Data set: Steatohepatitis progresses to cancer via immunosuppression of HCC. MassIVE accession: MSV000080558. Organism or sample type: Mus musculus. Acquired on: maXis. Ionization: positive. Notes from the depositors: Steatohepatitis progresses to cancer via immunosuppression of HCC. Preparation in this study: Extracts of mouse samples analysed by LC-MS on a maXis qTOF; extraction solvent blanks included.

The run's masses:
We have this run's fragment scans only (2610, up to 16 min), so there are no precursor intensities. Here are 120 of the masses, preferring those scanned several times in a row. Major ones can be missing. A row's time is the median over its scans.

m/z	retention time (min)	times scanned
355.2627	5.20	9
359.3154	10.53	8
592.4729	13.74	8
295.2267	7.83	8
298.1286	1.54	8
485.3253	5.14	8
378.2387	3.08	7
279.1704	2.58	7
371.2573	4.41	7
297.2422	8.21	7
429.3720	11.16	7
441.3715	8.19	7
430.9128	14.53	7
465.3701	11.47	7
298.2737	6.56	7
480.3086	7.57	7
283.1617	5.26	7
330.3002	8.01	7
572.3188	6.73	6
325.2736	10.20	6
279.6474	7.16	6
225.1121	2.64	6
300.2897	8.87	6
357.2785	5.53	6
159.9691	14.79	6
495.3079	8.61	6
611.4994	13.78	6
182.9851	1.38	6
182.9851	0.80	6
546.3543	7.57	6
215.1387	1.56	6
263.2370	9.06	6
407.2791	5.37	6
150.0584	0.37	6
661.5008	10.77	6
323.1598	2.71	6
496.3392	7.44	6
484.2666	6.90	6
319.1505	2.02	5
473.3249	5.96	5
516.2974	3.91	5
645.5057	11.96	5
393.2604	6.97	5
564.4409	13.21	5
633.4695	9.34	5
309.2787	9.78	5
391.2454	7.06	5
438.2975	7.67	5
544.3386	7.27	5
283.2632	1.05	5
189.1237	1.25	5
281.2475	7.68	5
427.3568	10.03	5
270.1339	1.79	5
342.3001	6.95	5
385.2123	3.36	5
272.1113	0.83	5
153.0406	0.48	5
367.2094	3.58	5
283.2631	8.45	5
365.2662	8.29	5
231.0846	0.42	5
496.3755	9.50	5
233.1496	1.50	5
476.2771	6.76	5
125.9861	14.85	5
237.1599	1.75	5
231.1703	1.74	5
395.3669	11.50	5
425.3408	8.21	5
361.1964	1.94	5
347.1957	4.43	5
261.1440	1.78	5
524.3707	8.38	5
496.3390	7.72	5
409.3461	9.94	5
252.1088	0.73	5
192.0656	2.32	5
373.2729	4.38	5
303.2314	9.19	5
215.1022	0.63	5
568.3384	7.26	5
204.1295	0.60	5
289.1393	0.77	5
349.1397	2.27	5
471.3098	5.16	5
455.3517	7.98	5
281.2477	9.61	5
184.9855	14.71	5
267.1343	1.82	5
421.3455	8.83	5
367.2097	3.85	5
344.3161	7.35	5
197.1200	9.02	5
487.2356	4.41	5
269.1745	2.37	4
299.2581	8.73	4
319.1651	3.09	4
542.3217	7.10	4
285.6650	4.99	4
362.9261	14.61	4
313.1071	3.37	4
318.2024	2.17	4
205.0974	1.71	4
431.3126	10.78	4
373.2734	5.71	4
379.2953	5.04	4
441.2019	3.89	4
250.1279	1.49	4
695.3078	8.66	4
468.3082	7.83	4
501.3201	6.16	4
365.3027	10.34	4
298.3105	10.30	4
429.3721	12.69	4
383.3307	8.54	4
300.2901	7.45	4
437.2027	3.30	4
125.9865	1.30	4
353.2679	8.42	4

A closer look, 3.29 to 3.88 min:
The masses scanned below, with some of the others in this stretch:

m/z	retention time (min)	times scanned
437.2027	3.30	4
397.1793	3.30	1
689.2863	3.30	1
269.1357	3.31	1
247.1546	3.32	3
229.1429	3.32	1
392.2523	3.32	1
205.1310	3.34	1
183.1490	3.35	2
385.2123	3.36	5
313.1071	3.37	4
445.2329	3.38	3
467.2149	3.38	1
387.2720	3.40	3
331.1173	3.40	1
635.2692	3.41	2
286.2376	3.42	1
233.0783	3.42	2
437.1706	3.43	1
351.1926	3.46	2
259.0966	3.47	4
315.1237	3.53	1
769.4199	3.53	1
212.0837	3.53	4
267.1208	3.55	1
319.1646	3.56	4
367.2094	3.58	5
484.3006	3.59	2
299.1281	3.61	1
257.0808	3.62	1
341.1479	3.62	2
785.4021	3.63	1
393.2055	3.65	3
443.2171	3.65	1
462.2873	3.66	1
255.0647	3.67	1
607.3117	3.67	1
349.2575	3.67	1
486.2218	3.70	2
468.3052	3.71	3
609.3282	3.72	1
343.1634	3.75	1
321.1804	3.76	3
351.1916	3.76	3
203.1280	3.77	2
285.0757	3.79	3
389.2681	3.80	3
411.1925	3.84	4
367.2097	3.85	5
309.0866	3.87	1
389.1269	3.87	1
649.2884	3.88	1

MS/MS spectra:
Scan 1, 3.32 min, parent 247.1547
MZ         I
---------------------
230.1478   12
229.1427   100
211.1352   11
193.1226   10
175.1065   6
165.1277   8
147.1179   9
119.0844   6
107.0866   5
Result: Tentative composition C12H23O5+. A better scan would help confirm this.
Peak assignments:
- 165.1277 = C11H17O+
- 193.1226 = C12H17O2+ (loss of 3 H2O)
- 229.1427 = C12H21O4+ (loss of H2O)

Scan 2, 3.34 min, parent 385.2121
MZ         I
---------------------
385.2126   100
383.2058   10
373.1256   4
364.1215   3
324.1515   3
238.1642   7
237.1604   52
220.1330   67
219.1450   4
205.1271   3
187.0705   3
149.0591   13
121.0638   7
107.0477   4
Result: Tentative composition C22H29N2O4+. A better scan would help confirm this.
Peak assignments:
- 121.0638 = C8H9O+
- 149.0591 = C9H9O2+
- 187.0705 = C7H11N2O4+
- 220.1330 = C13H18NO2+
- 237.1604 = C13H21N2O2+
- 385.2126 = C22H29N2O4+ precursor

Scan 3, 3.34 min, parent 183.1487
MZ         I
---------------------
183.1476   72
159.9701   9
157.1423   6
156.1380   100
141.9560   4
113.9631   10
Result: Candidate ion formulas, none certain: C10H19N2O+, score 0.17. Mass differences fit HCN to 156.1380. By mass alone: 156.1380 C9H18NO+.

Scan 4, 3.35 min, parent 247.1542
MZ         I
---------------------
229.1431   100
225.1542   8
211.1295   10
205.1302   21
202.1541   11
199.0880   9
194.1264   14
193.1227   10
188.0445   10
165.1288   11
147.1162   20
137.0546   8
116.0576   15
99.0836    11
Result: C12H23O5+; most likely C12H22O5 as [M+H]+. No structure assigned.
Peak assignments:
- 147.1162 = C11H15+
- 193.1227 = C12H17O2+ (loss of 3 H2O)
- 229.1431 = C12H21O4+ (loss of H2O)

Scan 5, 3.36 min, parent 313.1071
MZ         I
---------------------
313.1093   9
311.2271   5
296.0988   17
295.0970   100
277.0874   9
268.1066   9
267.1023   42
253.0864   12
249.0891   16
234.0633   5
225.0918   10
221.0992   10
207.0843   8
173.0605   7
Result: Ion formula C18H17O5+; adduct and structure open. A better scan would help confirm this.
Peak assignments:
- 173.0605 = C11H9O2+
- 225.0918 = C15H13O2+ (loss of C3H4O3)
- 253.0864 = C16H13O3+ (loss of C2H4O2)
- 267.1023 = C17H15O3+ (loss of CH2O2)
- 295.0970 = C18H15O4+ (loss of H2O)
- 313.1093 = C18H17O5+ precursor

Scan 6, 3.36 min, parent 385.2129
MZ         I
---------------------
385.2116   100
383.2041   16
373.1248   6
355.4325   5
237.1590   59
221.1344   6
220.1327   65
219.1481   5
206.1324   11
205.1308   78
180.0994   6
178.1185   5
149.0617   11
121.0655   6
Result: Tentative composition C22H29N2O4+.
Peak assignments:
- 121.0655 = C8H9O+
- 220.1327 = C13H18NO2+
- 237.1590 = C13H21N2O2+
- 385.2116 = C22H29N2O4+ precursor

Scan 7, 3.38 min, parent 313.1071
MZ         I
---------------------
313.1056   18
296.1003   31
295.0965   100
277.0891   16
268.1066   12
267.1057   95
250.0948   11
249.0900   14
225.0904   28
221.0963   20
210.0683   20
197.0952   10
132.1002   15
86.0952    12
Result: Mass differences fit H2O to 295.0965, CH2O2 + H2O to 249.0900.

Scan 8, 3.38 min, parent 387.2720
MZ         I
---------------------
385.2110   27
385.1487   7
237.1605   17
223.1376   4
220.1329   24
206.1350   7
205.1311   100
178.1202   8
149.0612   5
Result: Ion formula C20H36N4NaO2+; adduct and structure open. A better scan would help confirm this.
Peak assignments:
- 178.1202 = C9H17NNaO+
- 205.1311 = C10H18N2NaO+
- 220.1329 = C13H18NO2+

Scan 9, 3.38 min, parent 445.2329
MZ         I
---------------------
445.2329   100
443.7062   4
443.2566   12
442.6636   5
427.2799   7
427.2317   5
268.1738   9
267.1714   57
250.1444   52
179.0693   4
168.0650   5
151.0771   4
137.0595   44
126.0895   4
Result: C24H33N2O6+; most likely C24H32N2O6 as [M+H]+. No structure assigned.
Peak assignments:
- 137.0595 = C8H9O2+
- 168.0650 = C8H10NO3+
- 179.0693 = C10H11O3+
- 250.1444 = C14H20NO3+
- 445.2329 = C24H33N2O6+ precursor
Possible structures for C24H32N2O6 [M+H]+ (probability):
- JBIR-94, COc1cc(CCC(=O)NCCCCNC(=O)CCc2ccc(O)c(OC)c2)ccc1O 0.38
- none of these 0.62

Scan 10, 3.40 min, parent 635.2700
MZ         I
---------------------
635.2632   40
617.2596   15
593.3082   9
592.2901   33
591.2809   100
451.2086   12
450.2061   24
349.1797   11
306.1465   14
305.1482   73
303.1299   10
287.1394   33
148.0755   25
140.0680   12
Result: C33H39N4O9+; most likely C33H38N4O9 as [M+H]+. No structure assigned.
Peak assignments:
- 148.0755 = C9H10NO+
- 287.1394 = C16H19N2O3+
- 303.1299 = C11H19N4O6+
- 349.1797 = C23H25O3+
- 450.2061 = C30H28NO3+
- 591.2809 = C32H39N4O7+ (loss of CO2)
- 617.2596 = C33H37N4O8+ (loss of H2O)
- 635.2632 = C33H39N4O9+ precursor

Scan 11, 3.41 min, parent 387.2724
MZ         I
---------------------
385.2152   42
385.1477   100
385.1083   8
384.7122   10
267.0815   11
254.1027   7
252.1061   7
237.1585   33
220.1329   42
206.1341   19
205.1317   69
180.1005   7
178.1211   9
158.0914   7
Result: Ion formula C20H36N4NaO2+; adduct and structure open. A better scan would help confirm this.

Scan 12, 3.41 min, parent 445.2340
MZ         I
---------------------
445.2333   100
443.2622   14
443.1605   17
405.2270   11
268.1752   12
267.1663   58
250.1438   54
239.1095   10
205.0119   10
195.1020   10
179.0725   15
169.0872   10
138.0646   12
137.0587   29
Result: Tentative composition C24H33N2O6+. A better scan would help confirm this.

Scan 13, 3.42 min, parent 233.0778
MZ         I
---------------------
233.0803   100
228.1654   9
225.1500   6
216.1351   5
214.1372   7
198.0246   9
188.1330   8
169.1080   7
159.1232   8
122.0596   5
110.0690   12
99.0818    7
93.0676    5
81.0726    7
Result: By mass alone: 169.1080 C7H13N4O+, 122.0596 C7H8NO+.

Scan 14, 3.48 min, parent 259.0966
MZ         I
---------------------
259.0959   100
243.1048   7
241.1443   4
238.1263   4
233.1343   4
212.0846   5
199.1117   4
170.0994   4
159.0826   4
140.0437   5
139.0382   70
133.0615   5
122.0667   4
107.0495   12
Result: Tentative composition C15H15O4+.
Peak assignments:
- 107.0495 = C7H7O+
- 139.0382 = C7H7O3+
- 259.0959 = C15H15O4+ precursor
Possible structures for C15H14O4 [M+H]+ (probability):
- 4-(4-hydroxyphenyl)-3,4-dihydro-2H-chromene-5,7-diol, Oc1ccc(C2CCOc3cc(O)cc(O)c32)cc1 0.05
- Apigeniflavan, Oc1ccc(C2CCc3c(O)cc(O)cc3O2)cc1 0.05
- none of these 0.90

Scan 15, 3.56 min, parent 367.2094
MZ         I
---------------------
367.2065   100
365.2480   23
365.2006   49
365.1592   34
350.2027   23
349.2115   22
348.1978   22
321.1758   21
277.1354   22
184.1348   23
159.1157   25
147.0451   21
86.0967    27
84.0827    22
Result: By mass alone: 86.0967 C5H12N+. Often a marker: 86.0967 (leucine or isoleucine immonium); isomers are possible.

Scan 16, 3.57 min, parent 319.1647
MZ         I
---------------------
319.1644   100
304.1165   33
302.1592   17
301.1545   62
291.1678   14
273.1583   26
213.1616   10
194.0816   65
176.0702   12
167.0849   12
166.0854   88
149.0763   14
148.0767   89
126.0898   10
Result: C17H23N2O4+; most likely C17H22N2O4 as [M+H]+. No structure assigned. A better scan would help confirm this.
Peak assignments:
- 166.0854 = C9H12NO2+
- 167.0849 = C13H11+
- 176.0702 = C10H10NO2+
- 194.0816 = C10H12NO3+
- 301.1545 = C17H21N2O3+ (loss of H2O)
Possible structures for C17H22N2O4 [M+H]+ (probability):
- CCc1c(Cc2[nH]c(C(=O)O)c(C)c2CC)[nH]c(C(=O)O)c1C 0.17
- none of these 0.83

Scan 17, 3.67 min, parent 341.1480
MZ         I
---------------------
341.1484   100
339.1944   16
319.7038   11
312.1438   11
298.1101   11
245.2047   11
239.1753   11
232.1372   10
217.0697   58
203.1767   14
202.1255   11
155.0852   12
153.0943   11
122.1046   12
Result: Appears at about the same time as scan 16, and together they fit one molecule, C17H22N2O4, as [M+H]+ there and [M+Na]+ here. The ion is then C17H22N2NaO4+.

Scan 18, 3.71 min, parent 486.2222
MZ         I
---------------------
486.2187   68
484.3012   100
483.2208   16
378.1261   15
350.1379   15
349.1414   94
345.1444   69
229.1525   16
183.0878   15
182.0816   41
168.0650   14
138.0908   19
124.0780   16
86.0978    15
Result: By mass alone: 168.0650 C8H10NO3+, 138.0908 C8H12NO+.

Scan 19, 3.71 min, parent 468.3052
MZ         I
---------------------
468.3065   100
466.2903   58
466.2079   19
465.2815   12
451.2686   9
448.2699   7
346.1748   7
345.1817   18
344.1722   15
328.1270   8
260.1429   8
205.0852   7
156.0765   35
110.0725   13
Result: Tentative composition C24H42N3O6+. A better scan would help confirm this.

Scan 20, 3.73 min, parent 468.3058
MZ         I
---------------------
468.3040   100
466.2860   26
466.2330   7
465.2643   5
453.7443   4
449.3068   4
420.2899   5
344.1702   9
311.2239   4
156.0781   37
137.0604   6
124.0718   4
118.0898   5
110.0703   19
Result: Tentative composition C24H42N3O6+. A better scan would help confirm this.
Peak assignments:
- 110.0703 = C5H8N3+
- 137.0604 = C8H9O2+
- 311.2239 = C21H29NO+•
- 468.3040 = C24H42N3O6+ precursor

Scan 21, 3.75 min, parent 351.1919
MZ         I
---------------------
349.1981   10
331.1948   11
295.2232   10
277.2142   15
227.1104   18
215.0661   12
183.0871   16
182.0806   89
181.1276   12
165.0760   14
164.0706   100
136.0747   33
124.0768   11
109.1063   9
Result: C18H27N2O5+; most likely C18H26N2O5 as [M+H]+. No structure assigned. A better scan would help confirm this.
Peak assignments:
- 136.0747 = C8H10NO+
- 164.0706 = C9H10NO2+
- 182.0806 = C9H12NO3+
- 215.0661 = C8H11N2O5+
Possible structures for C18H26N2O5 [M+H]+ (probability):
- CN(C)c1ccc(C(=O)OCC(=O)NC2CCCCC(O)C2)cc1O (in silico) 0.08
- CC(=O)c1c(C)[nH]c(C(=O)OC(C)C(=O)N2CC(C)OC(C)C2)c1C 0.04
- none of these 0.88

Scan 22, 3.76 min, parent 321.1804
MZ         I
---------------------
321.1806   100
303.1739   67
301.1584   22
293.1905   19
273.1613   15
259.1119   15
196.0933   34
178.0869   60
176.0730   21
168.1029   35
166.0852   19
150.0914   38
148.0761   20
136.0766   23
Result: C17H25N2O4+; most likely C17H24N2O4 as [M+H]+. No structure assigned.

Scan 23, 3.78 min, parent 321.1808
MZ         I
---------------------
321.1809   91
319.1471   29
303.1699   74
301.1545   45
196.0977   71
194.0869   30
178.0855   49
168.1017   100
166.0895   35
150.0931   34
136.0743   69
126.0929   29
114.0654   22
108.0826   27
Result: Tentative composition C17H25N2O4+.

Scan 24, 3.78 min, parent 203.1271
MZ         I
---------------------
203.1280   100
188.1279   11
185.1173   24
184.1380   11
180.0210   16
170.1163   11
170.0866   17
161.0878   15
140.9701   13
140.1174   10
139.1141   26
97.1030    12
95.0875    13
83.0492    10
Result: Ion formula C10H19O4+; adduct and structure open. A better scan would help confirm this. Some main peaks are unassigned, so the spectrum may be mixed.

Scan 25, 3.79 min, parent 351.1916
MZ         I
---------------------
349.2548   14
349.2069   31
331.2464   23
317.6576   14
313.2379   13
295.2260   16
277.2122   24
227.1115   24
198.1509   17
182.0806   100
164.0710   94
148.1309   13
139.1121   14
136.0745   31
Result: Tentative composition C18H27N2O5+. A better scan would help confirm this.

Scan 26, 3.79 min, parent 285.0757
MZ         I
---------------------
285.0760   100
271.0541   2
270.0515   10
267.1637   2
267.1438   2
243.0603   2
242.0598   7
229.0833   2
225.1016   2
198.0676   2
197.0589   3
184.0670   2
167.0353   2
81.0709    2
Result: C16H13O5+; most likely C16H12O5 as [M+H]+. No structure assigned.

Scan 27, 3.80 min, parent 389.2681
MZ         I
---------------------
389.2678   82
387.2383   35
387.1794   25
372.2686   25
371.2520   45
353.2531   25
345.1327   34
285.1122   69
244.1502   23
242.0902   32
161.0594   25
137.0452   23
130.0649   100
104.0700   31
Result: Tentative composition C24H37O4+. Some main peaks are unassigned, so the spectrum may be mixed.

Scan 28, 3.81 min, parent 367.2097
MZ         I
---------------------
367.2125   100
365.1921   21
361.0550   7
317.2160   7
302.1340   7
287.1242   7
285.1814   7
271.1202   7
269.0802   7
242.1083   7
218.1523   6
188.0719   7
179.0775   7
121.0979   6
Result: Tentative composition C20H31O6+. A better scan would help confirm this.

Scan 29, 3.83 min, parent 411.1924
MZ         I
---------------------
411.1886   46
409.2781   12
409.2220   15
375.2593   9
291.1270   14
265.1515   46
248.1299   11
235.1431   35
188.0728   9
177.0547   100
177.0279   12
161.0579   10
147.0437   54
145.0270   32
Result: [M+H]+ of C23H26N2O5; best candidate, uncertain: COc1cc(C=CC(=O)NCCCCNC(=O)C=Cc2ccc(O)cc2)ccc1O. A better scan would help confirm this.
Peak assignments:
- 147.0437 = C9H7O2+
- 177.0547 = C10H9O3+
- 235.1431 = C13H19N2O2+
- 248.1299 = C17H16N2+•
- 411.1886 = C23H27N2O5+ precursor
Possible structures for C23H26N2O5 [M+H]+ (probability):
- COc1cc(C=CC(=O)NCCCCNC(=O)C=Cc2ccc(O)cc2)ccc1O 0.66
- Coumaroyl feruloylputrescine, COc1cc(C=CC(=O)N(CCCCN)C(=O)C=Cc2ccc(O)cc2)ccc1O 0.07
- none of these 0.27

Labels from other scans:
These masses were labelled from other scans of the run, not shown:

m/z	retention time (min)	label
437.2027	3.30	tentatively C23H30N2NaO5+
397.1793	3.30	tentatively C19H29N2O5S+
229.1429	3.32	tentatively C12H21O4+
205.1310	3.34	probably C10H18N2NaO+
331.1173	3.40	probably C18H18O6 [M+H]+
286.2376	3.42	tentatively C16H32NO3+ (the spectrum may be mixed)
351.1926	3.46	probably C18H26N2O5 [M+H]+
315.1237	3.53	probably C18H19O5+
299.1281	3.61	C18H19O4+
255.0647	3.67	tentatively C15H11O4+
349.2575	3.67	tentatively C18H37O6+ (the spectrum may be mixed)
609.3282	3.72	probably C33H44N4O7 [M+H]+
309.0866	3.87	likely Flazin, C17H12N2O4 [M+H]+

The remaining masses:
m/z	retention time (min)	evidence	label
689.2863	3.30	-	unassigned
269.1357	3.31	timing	probably [M+Na]+ of the molecule that gives 247.1546 (C12H22O5)
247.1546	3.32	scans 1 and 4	probably C12H22O5 [M+H]+
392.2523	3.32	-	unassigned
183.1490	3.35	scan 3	unassigned
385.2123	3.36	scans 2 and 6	tentatively C22H29N2O4+
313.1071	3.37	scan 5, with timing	probably [M+H-H2O]+ of the molecule that gives 331.1173 (C18H18O6)
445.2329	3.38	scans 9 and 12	probably C24H32N2O6 [M+H]+
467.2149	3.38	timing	probably [M+Na]+ of the molecule that gives 445.2329 (C24H32N2O6)
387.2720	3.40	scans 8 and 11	probably C20H36N4NaO2+
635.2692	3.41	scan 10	probably C33H38N4O9 [M+H]+
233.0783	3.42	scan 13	unassigned
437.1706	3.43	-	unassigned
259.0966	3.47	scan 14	tentatively C15H15O4+
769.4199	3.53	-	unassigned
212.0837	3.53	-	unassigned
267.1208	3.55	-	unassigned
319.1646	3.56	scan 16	probably C17H22N2O4 [M+H]+
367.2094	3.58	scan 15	unassigned
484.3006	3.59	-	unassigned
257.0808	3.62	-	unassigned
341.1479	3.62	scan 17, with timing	probably [M+Na]+ of the molecule that gives 319.1646 (C17H22N2O4)
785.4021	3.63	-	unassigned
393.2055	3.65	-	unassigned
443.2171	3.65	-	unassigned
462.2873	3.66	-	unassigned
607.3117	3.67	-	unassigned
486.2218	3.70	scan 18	unassigned
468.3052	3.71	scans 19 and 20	tentatively C24H42N3O6+
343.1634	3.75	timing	probably [M+Na]+ of the molecule that gives 321.1804 (C17H24N2O4)
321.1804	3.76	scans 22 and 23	probably C17H24N2O4 [M+H]+
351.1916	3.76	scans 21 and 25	probably C18H26N2O5 [M+H]+
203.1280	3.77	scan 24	probably C10H19O4+ (the spectrum may be mixed)
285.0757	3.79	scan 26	probably C16H12O5 [M+H]+
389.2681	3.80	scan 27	tentatively C24H37O4+ (the spectrum may be mixed)
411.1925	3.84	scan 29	tentatively COc1cc(C=CC(=O)NCCCCNC(=O)C=Cc2ccc(O)cc2)ccc1O, C23H26N2O5 [M+H]+
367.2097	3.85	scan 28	tentatively C20H31O6+
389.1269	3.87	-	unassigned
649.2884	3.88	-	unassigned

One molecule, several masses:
- At 3.32 min, 2 masses probably come from one molecule, C12H22O5: 247.1546 [M+H]+ and 269.1357 [M+Na]+.
- At 3.38 min, 2 masses probably come from one molecule, C24H32N2O6: 445.2329 [M+H]+ and 467.2149 [M+Na]+.
- At 3.40 min, 2 masses probably come from one molecule, C18H18O6: 331.1173 [M+H]+ and 313.1071 [M+H-H2O]+.
- At 3.56 min, 2 masses probably come from one molecule, C17H22N2O4: 319.1646 [M+H]+ and 341.1479 [M+Na]+.
- At 3.76 min, 2 masses probably come from one molecule, C17H24N2O4: 321.1804 [M+H]+ and 343.1634 [M+Na]+.